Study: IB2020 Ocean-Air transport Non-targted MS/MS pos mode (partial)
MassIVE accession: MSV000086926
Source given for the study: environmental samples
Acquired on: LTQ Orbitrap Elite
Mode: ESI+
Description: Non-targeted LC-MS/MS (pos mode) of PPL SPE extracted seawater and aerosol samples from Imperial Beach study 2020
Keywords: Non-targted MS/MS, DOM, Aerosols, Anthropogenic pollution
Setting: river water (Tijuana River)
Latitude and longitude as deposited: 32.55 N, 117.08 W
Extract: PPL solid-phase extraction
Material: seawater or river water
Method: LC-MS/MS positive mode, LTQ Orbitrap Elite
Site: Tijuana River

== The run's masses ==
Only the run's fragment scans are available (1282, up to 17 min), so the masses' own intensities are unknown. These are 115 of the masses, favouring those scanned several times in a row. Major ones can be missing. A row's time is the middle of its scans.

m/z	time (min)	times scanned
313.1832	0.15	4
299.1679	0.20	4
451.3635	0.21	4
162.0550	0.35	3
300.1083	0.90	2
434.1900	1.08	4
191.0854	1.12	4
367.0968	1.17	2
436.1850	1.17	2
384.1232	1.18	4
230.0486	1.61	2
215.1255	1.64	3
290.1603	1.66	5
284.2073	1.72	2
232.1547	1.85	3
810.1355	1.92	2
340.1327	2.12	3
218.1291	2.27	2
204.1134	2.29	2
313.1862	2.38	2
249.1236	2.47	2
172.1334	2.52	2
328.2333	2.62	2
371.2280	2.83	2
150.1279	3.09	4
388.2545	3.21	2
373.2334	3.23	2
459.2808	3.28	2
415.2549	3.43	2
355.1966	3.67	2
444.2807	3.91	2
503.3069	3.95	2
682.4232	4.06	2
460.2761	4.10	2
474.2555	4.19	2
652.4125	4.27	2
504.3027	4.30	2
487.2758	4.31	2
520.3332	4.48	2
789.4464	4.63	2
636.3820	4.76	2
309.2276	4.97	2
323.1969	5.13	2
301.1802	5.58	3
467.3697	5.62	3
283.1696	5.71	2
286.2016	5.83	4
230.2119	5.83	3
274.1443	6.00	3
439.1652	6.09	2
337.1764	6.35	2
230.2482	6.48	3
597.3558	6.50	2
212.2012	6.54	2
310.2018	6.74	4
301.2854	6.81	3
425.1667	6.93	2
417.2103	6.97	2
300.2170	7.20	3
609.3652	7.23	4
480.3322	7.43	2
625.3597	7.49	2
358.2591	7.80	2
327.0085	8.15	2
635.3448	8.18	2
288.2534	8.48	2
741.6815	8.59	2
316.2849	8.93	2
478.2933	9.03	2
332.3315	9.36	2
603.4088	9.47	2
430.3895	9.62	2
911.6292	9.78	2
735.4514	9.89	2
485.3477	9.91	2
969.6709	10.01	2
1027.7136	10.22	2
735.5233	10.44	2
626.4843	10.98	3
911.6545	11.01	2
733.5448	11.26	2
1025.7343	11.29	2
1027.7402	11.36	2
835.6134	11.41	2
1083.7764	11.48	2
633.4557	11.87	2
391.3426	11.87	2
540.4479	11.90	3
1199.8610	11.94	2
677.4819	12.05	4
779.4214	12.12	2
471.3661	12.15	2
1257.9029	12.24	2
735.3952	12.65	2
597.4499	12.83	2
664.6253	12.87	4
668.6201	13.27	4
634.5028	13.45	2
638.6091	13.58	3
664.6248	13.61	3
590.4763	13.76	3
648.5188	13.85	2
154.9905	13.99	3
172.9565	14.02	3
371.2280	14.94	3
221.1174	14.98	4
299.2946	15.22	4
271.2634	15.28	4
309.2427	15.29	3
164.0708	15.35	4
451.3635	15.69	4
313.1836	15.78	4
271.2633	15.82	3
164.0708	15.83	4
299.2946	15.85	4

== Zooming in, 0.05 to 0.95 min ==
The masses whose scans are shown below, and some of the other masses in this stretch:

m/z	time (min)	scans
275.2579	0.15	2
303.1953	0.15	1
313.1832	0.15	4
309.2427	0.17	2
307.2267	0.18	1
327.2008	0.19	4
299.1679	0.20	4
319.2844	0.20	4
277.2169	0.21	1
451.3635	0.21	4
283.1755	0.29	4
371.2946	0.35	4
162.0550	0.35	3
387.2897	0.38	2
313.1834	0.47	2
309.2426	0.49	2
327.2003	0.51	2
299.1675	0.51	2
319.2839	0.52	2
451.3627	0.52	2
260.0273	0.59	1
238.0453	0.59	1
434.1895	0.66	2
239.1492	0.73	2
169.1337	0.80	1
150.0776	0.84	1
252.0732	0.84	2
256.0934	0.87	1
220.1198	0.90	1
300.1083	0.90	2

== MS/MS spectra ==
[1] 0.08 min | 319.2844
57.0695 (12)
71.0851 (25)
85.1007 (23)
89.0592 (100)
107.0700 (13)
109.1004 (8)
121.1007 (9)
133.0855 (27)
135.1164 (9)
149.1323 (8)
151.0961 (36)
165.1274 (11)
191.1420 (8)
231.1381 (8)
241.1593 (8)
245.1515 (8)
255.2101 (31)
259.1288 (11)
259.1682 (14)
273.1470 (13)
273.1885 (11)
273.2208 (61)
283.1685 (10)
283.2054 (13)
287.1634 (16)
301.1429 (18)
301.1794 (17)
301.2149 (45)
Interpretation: [M+H]+ of C18H38O4; probably Triethylene Glycol Monododecyl Ether, CCCCCCCCCCCCOCCOCCOCCO or a near isomer.

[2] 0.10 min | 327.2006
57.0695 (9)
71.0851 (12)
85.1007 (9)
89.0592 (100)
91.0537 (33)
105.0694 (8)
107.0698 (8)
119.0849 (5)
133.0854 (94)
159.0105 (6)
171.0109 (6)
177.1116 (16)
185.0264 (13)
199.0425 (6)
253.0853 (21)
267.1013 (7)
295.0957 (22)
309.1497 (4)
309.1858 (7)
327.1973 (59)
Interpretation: Small ions: 133.0854 C6H13O3+, 107.0698 C4H11O3+, 105.0694 C8H9+, 91.0537 C7H7+, 89.0592 C4H9O2+, 85.1007 C6H13+, 71.0851 C5H11+, 57.0695 C4H9+. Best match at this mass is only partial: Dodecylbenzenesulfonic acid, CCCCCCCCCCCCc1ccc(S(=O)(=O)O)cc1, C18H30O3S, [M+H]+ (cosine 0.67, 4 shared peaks).

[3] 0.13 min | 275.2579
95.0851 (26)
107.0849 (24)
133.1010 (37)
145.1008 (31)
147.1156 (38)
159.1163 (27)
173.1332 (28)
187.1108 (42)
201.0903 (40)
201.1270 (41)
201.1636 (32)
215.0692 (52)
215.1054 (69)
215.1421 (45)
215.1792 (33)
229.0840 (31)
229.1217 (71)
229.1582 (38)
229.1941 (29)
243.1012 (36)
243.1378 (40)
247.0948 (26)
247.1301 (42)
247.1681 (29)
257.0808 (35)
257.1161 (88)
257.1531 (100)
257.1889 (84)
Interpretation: Unassigned.

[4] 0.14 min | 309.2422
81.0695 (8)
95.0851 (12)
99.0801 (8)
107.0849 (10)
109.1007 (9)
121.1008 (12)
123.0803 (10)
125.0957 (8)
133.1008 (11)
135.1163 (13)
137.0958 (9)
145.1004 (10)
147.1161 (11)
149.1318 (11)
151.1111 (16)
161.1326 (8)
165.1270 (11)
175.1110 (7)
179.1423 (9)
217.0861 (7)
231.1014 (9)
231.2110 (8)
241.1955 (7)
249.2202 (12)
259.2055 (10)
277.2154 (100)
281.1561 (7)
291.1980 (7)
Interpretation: Tentatively the lipid FA 18:3;O methyl ester (C19H32O3, [M+H]+). Confidence 0.50.
Assigned peaks:
  81.0695 C6H9+
  95.0851 C7H11+
  99.0801 C6H11O+
  107.0849 C8H11+
  109.1007 C8H13+
  121.1008 C9H13+ (loss of C10H20O3)
  123.0803 C8H11O+ (loss of C11H22O2)
  125.0957 C8H13O+ (loss of C11H20O2)
  133.1008 C10H13+ (loss of C9H20O3)
  135.1163 C10H15+ (loss of C9H18O3)
  137.0958 C9H13O+ (loss of C10H20O2)
  145.1004 C11H13+
  147.1161 C11H15+ (loss of C8H18O3)
  149.1318 C11H17+ (loss of C8H16O3)
  151.1111 C10H15O+ (loss of C9H18O2)
  161.1326 C12H17+ (loss of C7H16O3)
  165.1270 C11H17O+ (loss of C8H16O2)
  179.1423 C12H19O+ (loss of C7H14O2)
  249.2202 C17H29O+ (loss of C2H4O2)
  259.2055 C18H27O+
  277.2154 C18H29O2+ (loss of CH4O)

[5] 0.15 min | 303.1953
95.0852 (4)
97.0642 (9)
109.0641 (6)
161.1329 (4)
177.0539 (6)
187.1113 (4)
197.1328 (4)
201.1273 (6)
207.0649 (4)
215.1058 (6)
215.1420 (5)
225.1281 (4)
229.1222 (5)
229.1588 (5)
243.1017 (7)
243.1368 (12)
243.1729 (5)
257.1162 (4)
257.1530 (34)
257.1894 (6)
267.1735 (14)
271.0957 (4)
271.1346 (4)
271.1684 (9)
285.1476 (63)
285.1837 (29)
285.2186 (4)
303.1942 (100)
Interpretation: The ion is C19H27O3+. Confidence 0.92.
Assigned peaks:
  95.0852 C7H11+
  97.0642 C6H9O+
  109.0641 C7H9O+ (loss of C12H18O2)
  177.0539 C10H9O3+ (loss of C9H18)
  187.1113 C13H15O+ (loss of C6H12O2)
  201.1273 C14H17O+ (loss of C5H10O2)
  215.1058 C14H15O2+ (loss of C5H12O)
  215.1420 C15H19O+ (loss of C4H8O2)
  229.1222 C15H17O2+ (loss of C4H10O)
  229.1588 C16H21O+ (loss of C3H6O2)
  243.1368 C16H19O2+ (loss of C3H8O)
  243.1729 C17H23O+ (loss of C2H4O2)
  257.1530 C17H21O2+ (loss of C2H6O)
  257.1894 C18H25O+ (loss of CH2O2)
  267.1735 C19H23O+ (loss of 2 H2O)
  271.1684 C18H23O2+ (loss of CH4O)
  285.1837 C19H25O2+ (loss of H2O)
  303.1942 C19H27O3+ (precursor)
Ranked candidates for C19H26O3 [M+H]+:
  formestane, CC12CCC3C(CCC4=C(O)C(=O)CCC43C)C1CCC2=O: 5%
  9alpha-hydroxy-androst-4-ene-3,17-dione, CC12CCC3(O)C(CCC4=CC(=O)CCC43C)C1CCC2=O: 5%
  CC12CCC3C(CC=C4CC(=O)CCC43C)C1CC(O)C2=O: 4%
  CC12CCC3C(CCC4=CC(=O)CCC43C)C1CC(=O)OC2: 3%
  none of these: 83%

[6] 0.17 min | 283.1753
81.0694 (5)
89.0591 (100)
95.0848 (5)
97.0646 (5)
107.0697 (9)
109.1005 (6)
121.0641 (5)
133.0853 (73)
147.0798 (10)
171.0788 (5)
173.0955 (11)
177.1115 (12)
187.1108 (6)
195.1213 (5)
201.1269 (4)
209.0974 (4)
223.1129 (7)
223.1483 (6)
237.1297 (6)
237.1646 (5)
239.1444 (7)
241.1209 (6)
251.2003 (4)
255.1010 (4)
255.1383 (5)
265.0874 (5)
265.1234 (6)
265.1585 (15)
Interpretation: Ranked ion formulas (unconfirmed): C12H27O7+, score 0.65. The first would be C12H26O7 as [M+H]+. Assuming C12H27O7+: assigned product ions: 195.1213 C8H19O5+, 177.1115 C8H17O4+, 147.0798 C10H11O+, 133.0853 C6H13O3+, 121.0641 C8H9O+, 109.1005 C8H13+, 107.0697 C4H11O3+, 97.0646 C6H9O+, 95.0848 C7H11+, 89.0591 C4H9O2+, 81.0694 C6H9+. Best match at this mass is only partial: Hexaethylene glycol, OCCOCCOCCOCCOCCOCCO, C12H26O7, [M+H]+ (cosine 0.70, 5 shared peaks).

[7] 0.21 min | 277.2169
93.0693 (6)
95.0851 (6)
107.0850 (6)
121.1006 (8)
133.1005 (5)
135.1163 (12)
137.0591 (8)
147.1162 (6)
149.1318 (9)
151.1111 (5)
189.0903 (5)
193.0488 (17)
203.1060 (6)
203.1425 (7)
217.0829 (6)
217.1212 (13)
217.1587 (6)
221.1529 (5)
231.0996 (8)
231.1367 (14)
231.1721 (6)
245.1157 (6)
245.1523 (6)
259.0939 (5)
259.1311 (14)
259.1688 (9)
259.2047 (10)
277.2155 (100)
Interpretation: The ion is C18H29O2+. Confidence 0.97.
Assigned peaks:
  93.0693 C7H9+ (loss of C11H20O2)
  95.0851 C7H11+ (loss of C11H18O2)
  107.0850 C8H11+ (loss of C10H18O2)
  121.1006 C9H13+ (loss of C9H16O2)
  133.1005 C10H13+ (loss of C8H16O2)
  135.1163 C10H15+ (loss of C8H14O2)
  137.0591 C8H9O2+ (loss of C10H20)
  147.1162 C11H15+ (loss of C7H14O2)
  149.1318 C11H17+ (loss of C7H12O2)
  151.1111 C10H15O+ (loss of C8H14O)
  203.1425 C14H19O+ (loss of C4H10O)
  217.1587 C15H21O+ (loss of C3H8O)
  221.1529 C14H21O2+ (loss of C4H8)
  259.2047 C18H27O+ (loss of H2O)
  277.2155 C18H29O2+ (precursor)

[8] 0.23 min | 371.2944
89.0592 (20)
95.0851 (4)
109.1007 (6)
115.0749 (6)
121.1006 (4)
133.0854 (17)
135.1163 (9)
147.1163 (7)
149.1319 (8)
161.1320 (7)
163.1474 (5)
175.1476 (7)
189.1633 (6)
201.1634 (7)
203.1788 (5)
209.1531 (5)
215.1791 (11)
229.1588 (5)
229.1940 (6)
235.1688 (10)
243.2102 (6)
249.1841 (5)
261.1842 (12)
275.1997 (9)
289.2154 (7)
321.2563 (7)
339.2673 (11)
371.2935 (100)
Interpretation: [M+H-2H2O]+ of C25H42O4; probably Methyl Deoxycholate, COC(=O)CCC(C)C1CCC2C3CCC4CC(O)CCC4(C)C3CC(O)C12C or a near isomer. Confidence 0.74. Class: Steroids and steroid derivatives.
Assigned peaks:
  95.0851 C7H11+
  109.1007 C8H13+
  115.0749 C6H11O2+
  121.1006 C9H13+
  135.1163 C10H15+
  147.1163 C11H15+
  149.1319 C11H17+
  161.1320 C12H17+
  163.1474 C12H19+
  175.1476 C13H19+ (loss of C12H20O2)
  189.1633 C14H21+ (loss of C11H18O2)
  201.1634 C15H21+ (loss of C10H18O2)
  203.1788 C15H23+ (loss of C10H16O2)
  209.1531 C13H21O2+ (loss of C12H18)
  215.1791 C16H23+ (loss of C9H16O2)
  229.1940 C17H25+ (loss of C8H14O2)
  235.1688 C15H23O2+ (loss of C10H16)
  243.2102 C18H27+ (loss of C7H12O2)
  249.1841 C16H25O2+ (loss of C9H14)
  261.1842 C17H25O2+ (loss of C8H14)
  275.1997 C18H27O2+ (loss of C7H12)
  289.2154 C19H29O2+ (loss of C6H10)
  321.2563 C24H33+
  339.2673 C24H35O+ (loss of CH4O)
  371.2935 C25H39O2+ (precursor)
Ranked candidates for C25H42O4 [M+H-2H2O]+:
  Methyl Deoxycholate, COC(=O)CCC(C)C1CCC2C3CCC4CC(O)CCC4(C)C3CC(O)C12C: 12%
  COC(=O)CCC(C)C1CCC2C3C(O)CC4CC(O)CCC4(C)C3CCC12C: 4%
  none of these: 84%

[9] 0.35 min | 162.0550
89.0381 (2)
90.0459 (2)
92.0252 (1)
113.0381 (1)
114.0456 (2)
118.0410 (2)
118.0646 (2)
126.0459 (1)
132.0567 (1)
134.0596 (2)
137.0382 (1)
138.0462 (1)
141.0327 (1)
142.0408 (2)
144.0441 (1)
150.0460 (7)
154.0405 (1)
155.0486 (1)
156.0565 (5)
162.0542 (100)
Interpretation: The ion is C9H8NO2+.

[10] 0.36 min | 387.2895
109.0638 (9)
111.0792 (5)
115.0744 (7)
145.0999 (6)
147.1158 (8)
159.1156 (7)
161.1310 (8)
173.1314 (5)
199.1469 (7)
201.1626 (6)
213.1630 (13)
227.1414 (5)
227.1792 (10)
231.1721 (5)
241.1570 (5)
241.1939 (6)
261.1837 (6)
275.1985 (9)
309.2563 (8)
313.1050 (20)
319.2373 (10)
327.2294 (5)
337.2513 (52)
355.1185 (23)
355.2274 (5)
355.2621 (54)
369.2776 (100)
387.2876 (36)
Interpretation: Tentatively Cholic Acid, Methyl Ester, COC(=O)CCC(C)C1CCC2C3C(O)CC4CC(O)CCC4(C)C3CC(O)C12C or a related isomer (C25H42O5, [M+H-2H2O]+). Confidence 0.50. Class: Steroids and steroid derivatives.
Assigned peaks:
  109.0638 C7H9O+
  111.0792 C7H11O+
  115.0744 C6H11O2+
  145.0999 C11H13+
  147.1158 C11H15+
  159.1156 C12H15+
  161.1310 C12H17+
  173.1314 C13H17+
  199.1469 C15H19+ (loss of C10H20O3)
  201.1626 C15H21+ (loss of C10H18O3)
  213.1630 C16H21+ (loss of C9H18O3)
  227.1414 C16H19O+ (loss of C9H20O2)
  227.1792 C17H23+ (loss of C8H16O3)
  241.1570 C17H21O+ (loss of C8H18O2)
  241.1939 C18H25+ (loss of C7H14O3)
  261.1837 C17H25O2+ (loss of C8H14O)
  275.1985 C18H27O2+ (loss of C7H12O)
  309.2563 C23H33+ (loss of C2H6O3)
  327.2294 C22H31O2+ (loss of C3H8O)
  337.2513 C24H33O+
  355.2621 C24H35O2+ (loss of CH4O)
  369.2776 C25H37O2+ (loss of H2O)
  387.2876 C25H39O3+ (precursor)

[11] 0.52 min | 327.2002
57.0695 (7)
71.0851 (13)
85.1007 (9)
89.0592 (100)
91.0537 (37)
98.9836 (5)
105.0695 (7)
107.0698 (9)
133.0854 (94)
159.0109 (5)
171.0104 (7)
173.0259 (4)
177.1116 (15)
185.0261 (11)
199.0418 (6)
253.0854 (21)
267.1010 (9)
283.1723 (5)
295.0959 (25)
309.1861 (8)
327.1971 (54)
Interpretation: Small ions: 133.0854 C6H13O3+, 107.0698 C4H11O3+, 105.0695 C8H9+, 91.0537 C7H7+, 89.0592 C4H9O2+, 85.1007 C6H13+, 71.0851 C5H11+, 57.0695 C4H9+. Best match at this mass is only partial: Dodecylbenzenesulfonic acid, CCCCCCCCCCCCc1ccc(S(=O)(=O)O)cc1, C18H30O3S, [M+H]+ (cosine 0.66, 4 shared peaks).

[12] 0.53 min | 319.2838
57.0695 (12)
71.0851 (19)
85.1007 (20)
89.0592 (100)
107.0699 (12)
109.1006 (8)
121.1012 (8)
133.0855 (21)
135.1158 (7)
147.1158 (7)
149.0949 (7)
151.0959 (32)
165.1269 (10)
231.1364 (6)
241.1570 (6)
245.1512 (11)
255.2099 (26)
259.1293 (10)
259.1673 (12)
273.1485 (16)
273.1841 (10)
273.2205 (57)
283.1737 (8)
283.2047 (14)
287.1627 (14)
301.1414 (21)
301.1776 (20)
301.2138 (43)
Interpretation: [M+H]+ of C18H38O4; probably Triethylene Glycol Monododecyl Ether, CCCCCCCCCCCCOCCOCCOCCO or a near isomer.

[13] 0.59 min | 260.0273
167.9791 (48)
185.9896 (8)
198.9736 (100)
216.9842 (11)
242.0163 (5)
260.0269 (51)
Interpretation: Likely inorganic or metal-containing ion. Confidence 0.80.

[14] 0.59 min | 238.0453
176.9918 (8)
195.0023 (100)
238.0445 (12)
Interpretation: Tentatively glycerol-3-phosphoethanolamine, NCCOP(=O)(O)OCC(O)CO (C5H14NO6P, [M+Na]+). Confidence 0.61. Class: Glycerophospholipids.
Assigned peaks:
  176.9918 C3H7NaO5P+ (loss of C2H7NO)
  195.0023 C3H9NaO6P+ (loss of C2H5N)
  238.0445 C5H14NNaO6P+ (precursor)
Ranked candidates for C5H14NO6P [M+Na]+:
  glycerol-3-phosphoethanolamine, NCCOP(=O)(O)OCC(O)CO: 61%
  none of these: 39%

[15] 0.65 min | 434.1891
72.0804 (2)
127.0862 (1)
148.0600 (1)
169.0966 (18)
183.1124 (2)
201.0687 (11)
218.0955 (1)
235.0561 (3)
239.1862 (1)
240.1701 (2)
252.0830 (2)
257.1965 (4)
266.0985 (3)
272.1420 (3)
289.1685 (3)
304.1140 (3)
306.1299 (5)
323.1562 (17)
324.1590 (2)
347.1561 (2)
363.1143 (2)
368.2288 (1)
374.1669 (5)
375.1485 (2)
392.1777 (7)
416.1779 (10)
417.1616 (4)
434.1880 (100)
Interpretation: Losses from the precursor: NH3 to 417.1616, C2H2O to 392.1777, C2H4O2 to 374.1669. Small ions: 169.0966 C8H13N2O2+, 148.0600 C5H10NO4+, 127.0862 C6H11N2O+, 72.0804 C4H10N+. Ranked ion formulas (unconfirmed): C25H28N3O2S+, score 0.24.

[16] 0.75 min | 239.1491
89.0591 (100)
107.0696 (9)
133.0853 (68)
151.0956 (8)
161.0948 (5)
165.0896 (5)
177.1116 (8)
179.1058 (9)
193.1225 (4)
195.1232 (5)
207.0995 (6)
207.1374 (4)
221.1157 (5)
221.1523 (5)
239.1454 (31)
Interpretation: Tentatively pentaethylene glycol, OCCOCCOCCOCCOCCO or a related isomer (C10H22O6, [M+H]+). A better scan would help confirm this. Confidence 0.54.
Assigned peaks:
  89.0591 C4H9O2+ (loss of C6H14O4)
  107.0696 C4H11O3+ (loss of C6H12O3)
  133.0853 C6H13O3+ (loss of C4H10O3)
  151.0956 C6H15O4+ (loss of C4H8O2)
  177.1116 C8H17O4+ (loss of C2H6O2)
  239.1454 C10H23O6+ (precursor)
Ranked candidates for C10H22O6 [M+H]+:
  pentaethylene glycol, OCCOCCOCCOCCOCCO: 38%
  none of these: 62%

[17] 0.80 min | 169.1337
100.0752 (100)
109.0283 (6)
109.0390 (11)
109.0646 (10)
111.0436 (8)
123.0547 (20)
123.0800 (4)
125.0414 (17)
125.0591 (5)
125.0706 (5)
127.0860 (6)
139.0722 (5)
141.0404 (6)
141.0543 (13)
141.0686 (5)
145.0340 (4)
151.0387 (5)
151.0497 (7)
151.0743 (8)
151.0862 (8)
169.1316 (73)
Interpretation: Ion formula probably C9H17N2O+. Confidence 0.59.
Assigned peaks:
  100.0752 C5H10NO+ (loss of C4H7N)
  109.0646 C7H9O+ (loss of C2H8N2)
  123.0800 C8H11O+ (loss of CH6N2)
  125.0706 C6H9N2O+ (loss of C3H8)
  127.0860 C6H11N2O+ (loss of C3H6)
  169.1316 C9H17N2O+ (precursor)

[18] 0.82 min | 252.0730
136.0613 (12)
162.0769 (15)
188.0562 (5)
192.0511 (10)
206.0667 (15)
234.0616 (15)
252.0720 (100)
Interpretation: Tentatively 2-(9H-purin-6-ylamino)butanedioic acid, O=C(O)CC(Nc1ncnc2[nH]cnc12)C(=O)O (C9H9N5O4, [M+H]+). Confidence 0.70. Class: Carboxylic acids and derivatives.
Assigned peaks:
  136.0613 C5H6N5+ (loss of C4H4O4)
  162.0769 C7H8N5+ (loss of C2H2O4)
  188.0562 C8H6N5O+ (loss of CH2O2 + H2O)
  192.0511 C7H6N5O2+ (loss of C2H4O2)
  206.0667 C8H8N5O2+ (loss of CH2O2)
  234.0616 C9H8N5O3+ (loss of H2O)
  252.0720 C9H10N5O4+ (precursor)
Ranked candidates for C9H9N5O4 [M+H]+:
  2-(9H-purin-6-ylamino)butanedioic acid, O=C(O)CC(Nc1ncnc2[nH]cnc12)C(=O)O: 70%
  none of these: 30%

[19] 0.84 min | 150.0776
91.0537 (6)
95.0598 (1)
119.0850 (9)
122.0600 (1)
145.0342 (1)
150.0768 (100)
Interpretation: Small ions: 122.0600 C7H8NO+, 95.0598 C5H7N2+, 91.0537 C7H7+.

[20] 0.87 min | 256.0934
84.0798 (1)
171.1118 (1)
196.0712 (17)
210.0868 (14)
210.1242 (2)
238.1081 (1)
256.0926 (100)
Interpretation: Ion formula probably C10H14N3O5+. Confidence 0.71.
Assigned peaks:
  84.0798 C5H10N+ (loss of C5H4N2O5)
  196.0712 C8H10N3O3+ (loss of C2H4O2)
  210.0868 C9H12N3O3+ (loss of CH2O2)
  256.0926 C10H14N3O5+ (precursor)

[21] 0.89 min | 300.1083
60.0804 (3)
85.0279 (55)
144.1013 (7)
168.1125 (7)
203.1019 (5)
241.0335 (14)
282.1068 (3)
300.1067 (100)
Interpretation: Ion C13H18NO7+, likely [M+H]+ of C13H17NO7; structure open. Confidence 0.87.
Assigned peaks:
  60.0804 C3H10N+
  85.0279 C4H5O2+
  144.1013 C7H14NO2+ (loss of C6H4O5)
  241.0335 C10H9O7+ (loss of C3H9N)
  300.1067 C13H18NO7+ (precursor)
Ranked candidates for C13H17NO7 [M+H]+:
  C[N+](C)(C)CC(CC(=O)[O-])OC(=O)c1ccc(C(=O)O)o1 (in silico): 12%
  C[N+](C)(C)CC(CC(=O)[O-])OC(=O)c1cocc1C(=O)O (in silico): 6%
  none of these: 82%

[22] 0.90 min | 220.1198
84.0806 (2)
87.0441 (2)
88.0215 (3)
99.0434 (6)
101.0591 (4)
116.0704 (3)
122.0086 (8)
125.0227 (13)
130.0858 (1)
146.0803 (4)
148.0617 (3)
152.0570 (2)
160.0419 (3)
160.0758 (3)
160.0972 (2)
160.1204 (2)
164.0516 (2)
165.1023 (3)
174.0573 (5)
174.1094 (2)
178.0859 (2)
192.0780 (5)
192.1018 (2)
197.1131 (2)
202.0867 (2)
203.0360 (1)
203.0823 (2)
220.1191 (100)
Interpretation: Ion formula probably C10H14N5O+. The call may need more than this one scan.

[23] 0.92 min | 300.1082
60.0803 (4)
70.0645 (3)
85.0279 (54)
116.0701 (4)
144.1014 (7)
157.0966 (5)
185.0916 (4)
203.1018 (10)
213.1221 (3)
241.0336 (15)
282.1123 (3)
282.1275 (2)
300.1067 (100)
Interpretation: Ion C13H18NO7+, likely [M+H]+ of C13H17NO7; structure open. Confidence 0.87.
Assigned peaks:
  60.0803 C3H10N+
  70.0645 C4H8N+
  85.0279 C4H5O2+
  116.0701 C5H10NO2+ (loss of C8H8O5)
  144.1014 C7H14NO2+ (loss of C6H4O5)
  241.0336 C10H9O7+ (loss of C3H9N)
  300.1067 C13H18NO7+ (precursor)
Ranked candidates for C13H17NO7 [M+H]+:
  C[N+](C)(C)CC(CC(=O)[O-])OC(=O)c1ccc(C(=O)O)o1 (in silico): 12%
  C[N+](C)(C)CC(CC(=O)[O-])OC(=O)c1cocc1C(=O)O (in silico): 6%
  none of these: 82%

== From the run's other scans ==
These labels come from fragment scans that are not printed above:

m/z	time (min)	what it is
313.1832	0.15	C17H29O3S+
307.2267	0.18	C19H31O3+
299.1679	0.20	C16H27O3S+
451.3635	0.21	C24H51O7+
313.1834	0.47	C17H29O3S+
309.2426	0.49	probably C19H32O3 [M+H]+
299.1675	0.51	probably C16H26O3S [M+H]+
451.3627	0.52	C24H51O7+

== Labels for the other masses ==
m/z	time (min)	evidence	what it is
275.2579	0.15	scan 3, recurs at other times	unlabelled (perhaps background, or a peak's tail)
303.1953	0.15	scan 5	C19H27O3+
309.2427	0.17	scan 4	tentatively FA 18:3;O methyl ester, C19H32O3 [M+H]+
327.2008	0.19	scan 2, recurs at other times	unlabelled (perhaps background, or a peak's tail)
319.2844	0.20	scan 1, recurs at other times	likely Triethylene Glycol Monododecyl Ether or an isomer, C18H38O4 [M+H]+, usually a lab contaminant (perhaps background, or a peak's tail)
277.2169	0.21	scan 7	C18H29O2+
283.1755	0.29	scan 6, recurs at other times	unlabelled (perhaps background, or a peak's tail)
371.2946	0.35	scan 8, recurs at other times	likely Methyl Deoxycholate or an isomer, C25H42O4 [M+H-2H2O]+ (perhaps background, or a peak's tail)
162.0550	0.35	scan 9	probably C9H8NO2+
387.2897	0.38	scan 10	tentatively Cholic Acid, Methyl Ester or an isomer, C25H42O5 [M+H-2H2O]+
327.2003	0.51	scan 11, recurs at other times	unlabelled (perhaps background, or a peak's tail)
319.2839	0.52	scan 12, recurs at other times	likely Triethylene Glycol Monododecyl Ether or an isomer, C18H38O4 [M+H]+, usually a lab contaminant (perhaps background, or a peak's tail)
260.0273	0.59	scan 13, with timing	probably [M+2Na-H]+ of the molecule that gives 238.0453 (tentatively glycerol-3-phosphoethanolamine)
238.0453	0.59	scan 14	tentatively glycerol-3-phosphoethanolamine, C5H14NO6P [M+Na]+
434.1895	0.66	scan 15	unlabelled
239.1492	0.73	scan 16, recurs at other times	tentatively pentaethylene glycol or an isomer, C10H22O6 [M+H]+, usually a lab contaminant (perhaps background, or a peak's tail)
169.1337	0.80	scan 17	tentatively C9H17N2O+
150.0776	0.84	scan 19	unlabelled
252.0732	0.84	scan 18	tentatively 2-(9H-purin-6-ylamino)butanedioic acid, C9H9N5O4 [M+H]+
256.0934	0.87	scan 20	tentatively C10H14N3O5+
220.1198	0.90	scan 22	tentatively C10H14N5O+
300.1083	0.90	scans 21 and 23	probably C13H17NO7 [M+H]+

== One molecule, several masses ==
- At 0.59 min, 2 masses probably come from one molecule, tentatively glycerol-3-phosphoethanolamine (C5H14NO6P): 238.0453 [M+Na]+ and 260.0273 [M+2Na-H]+.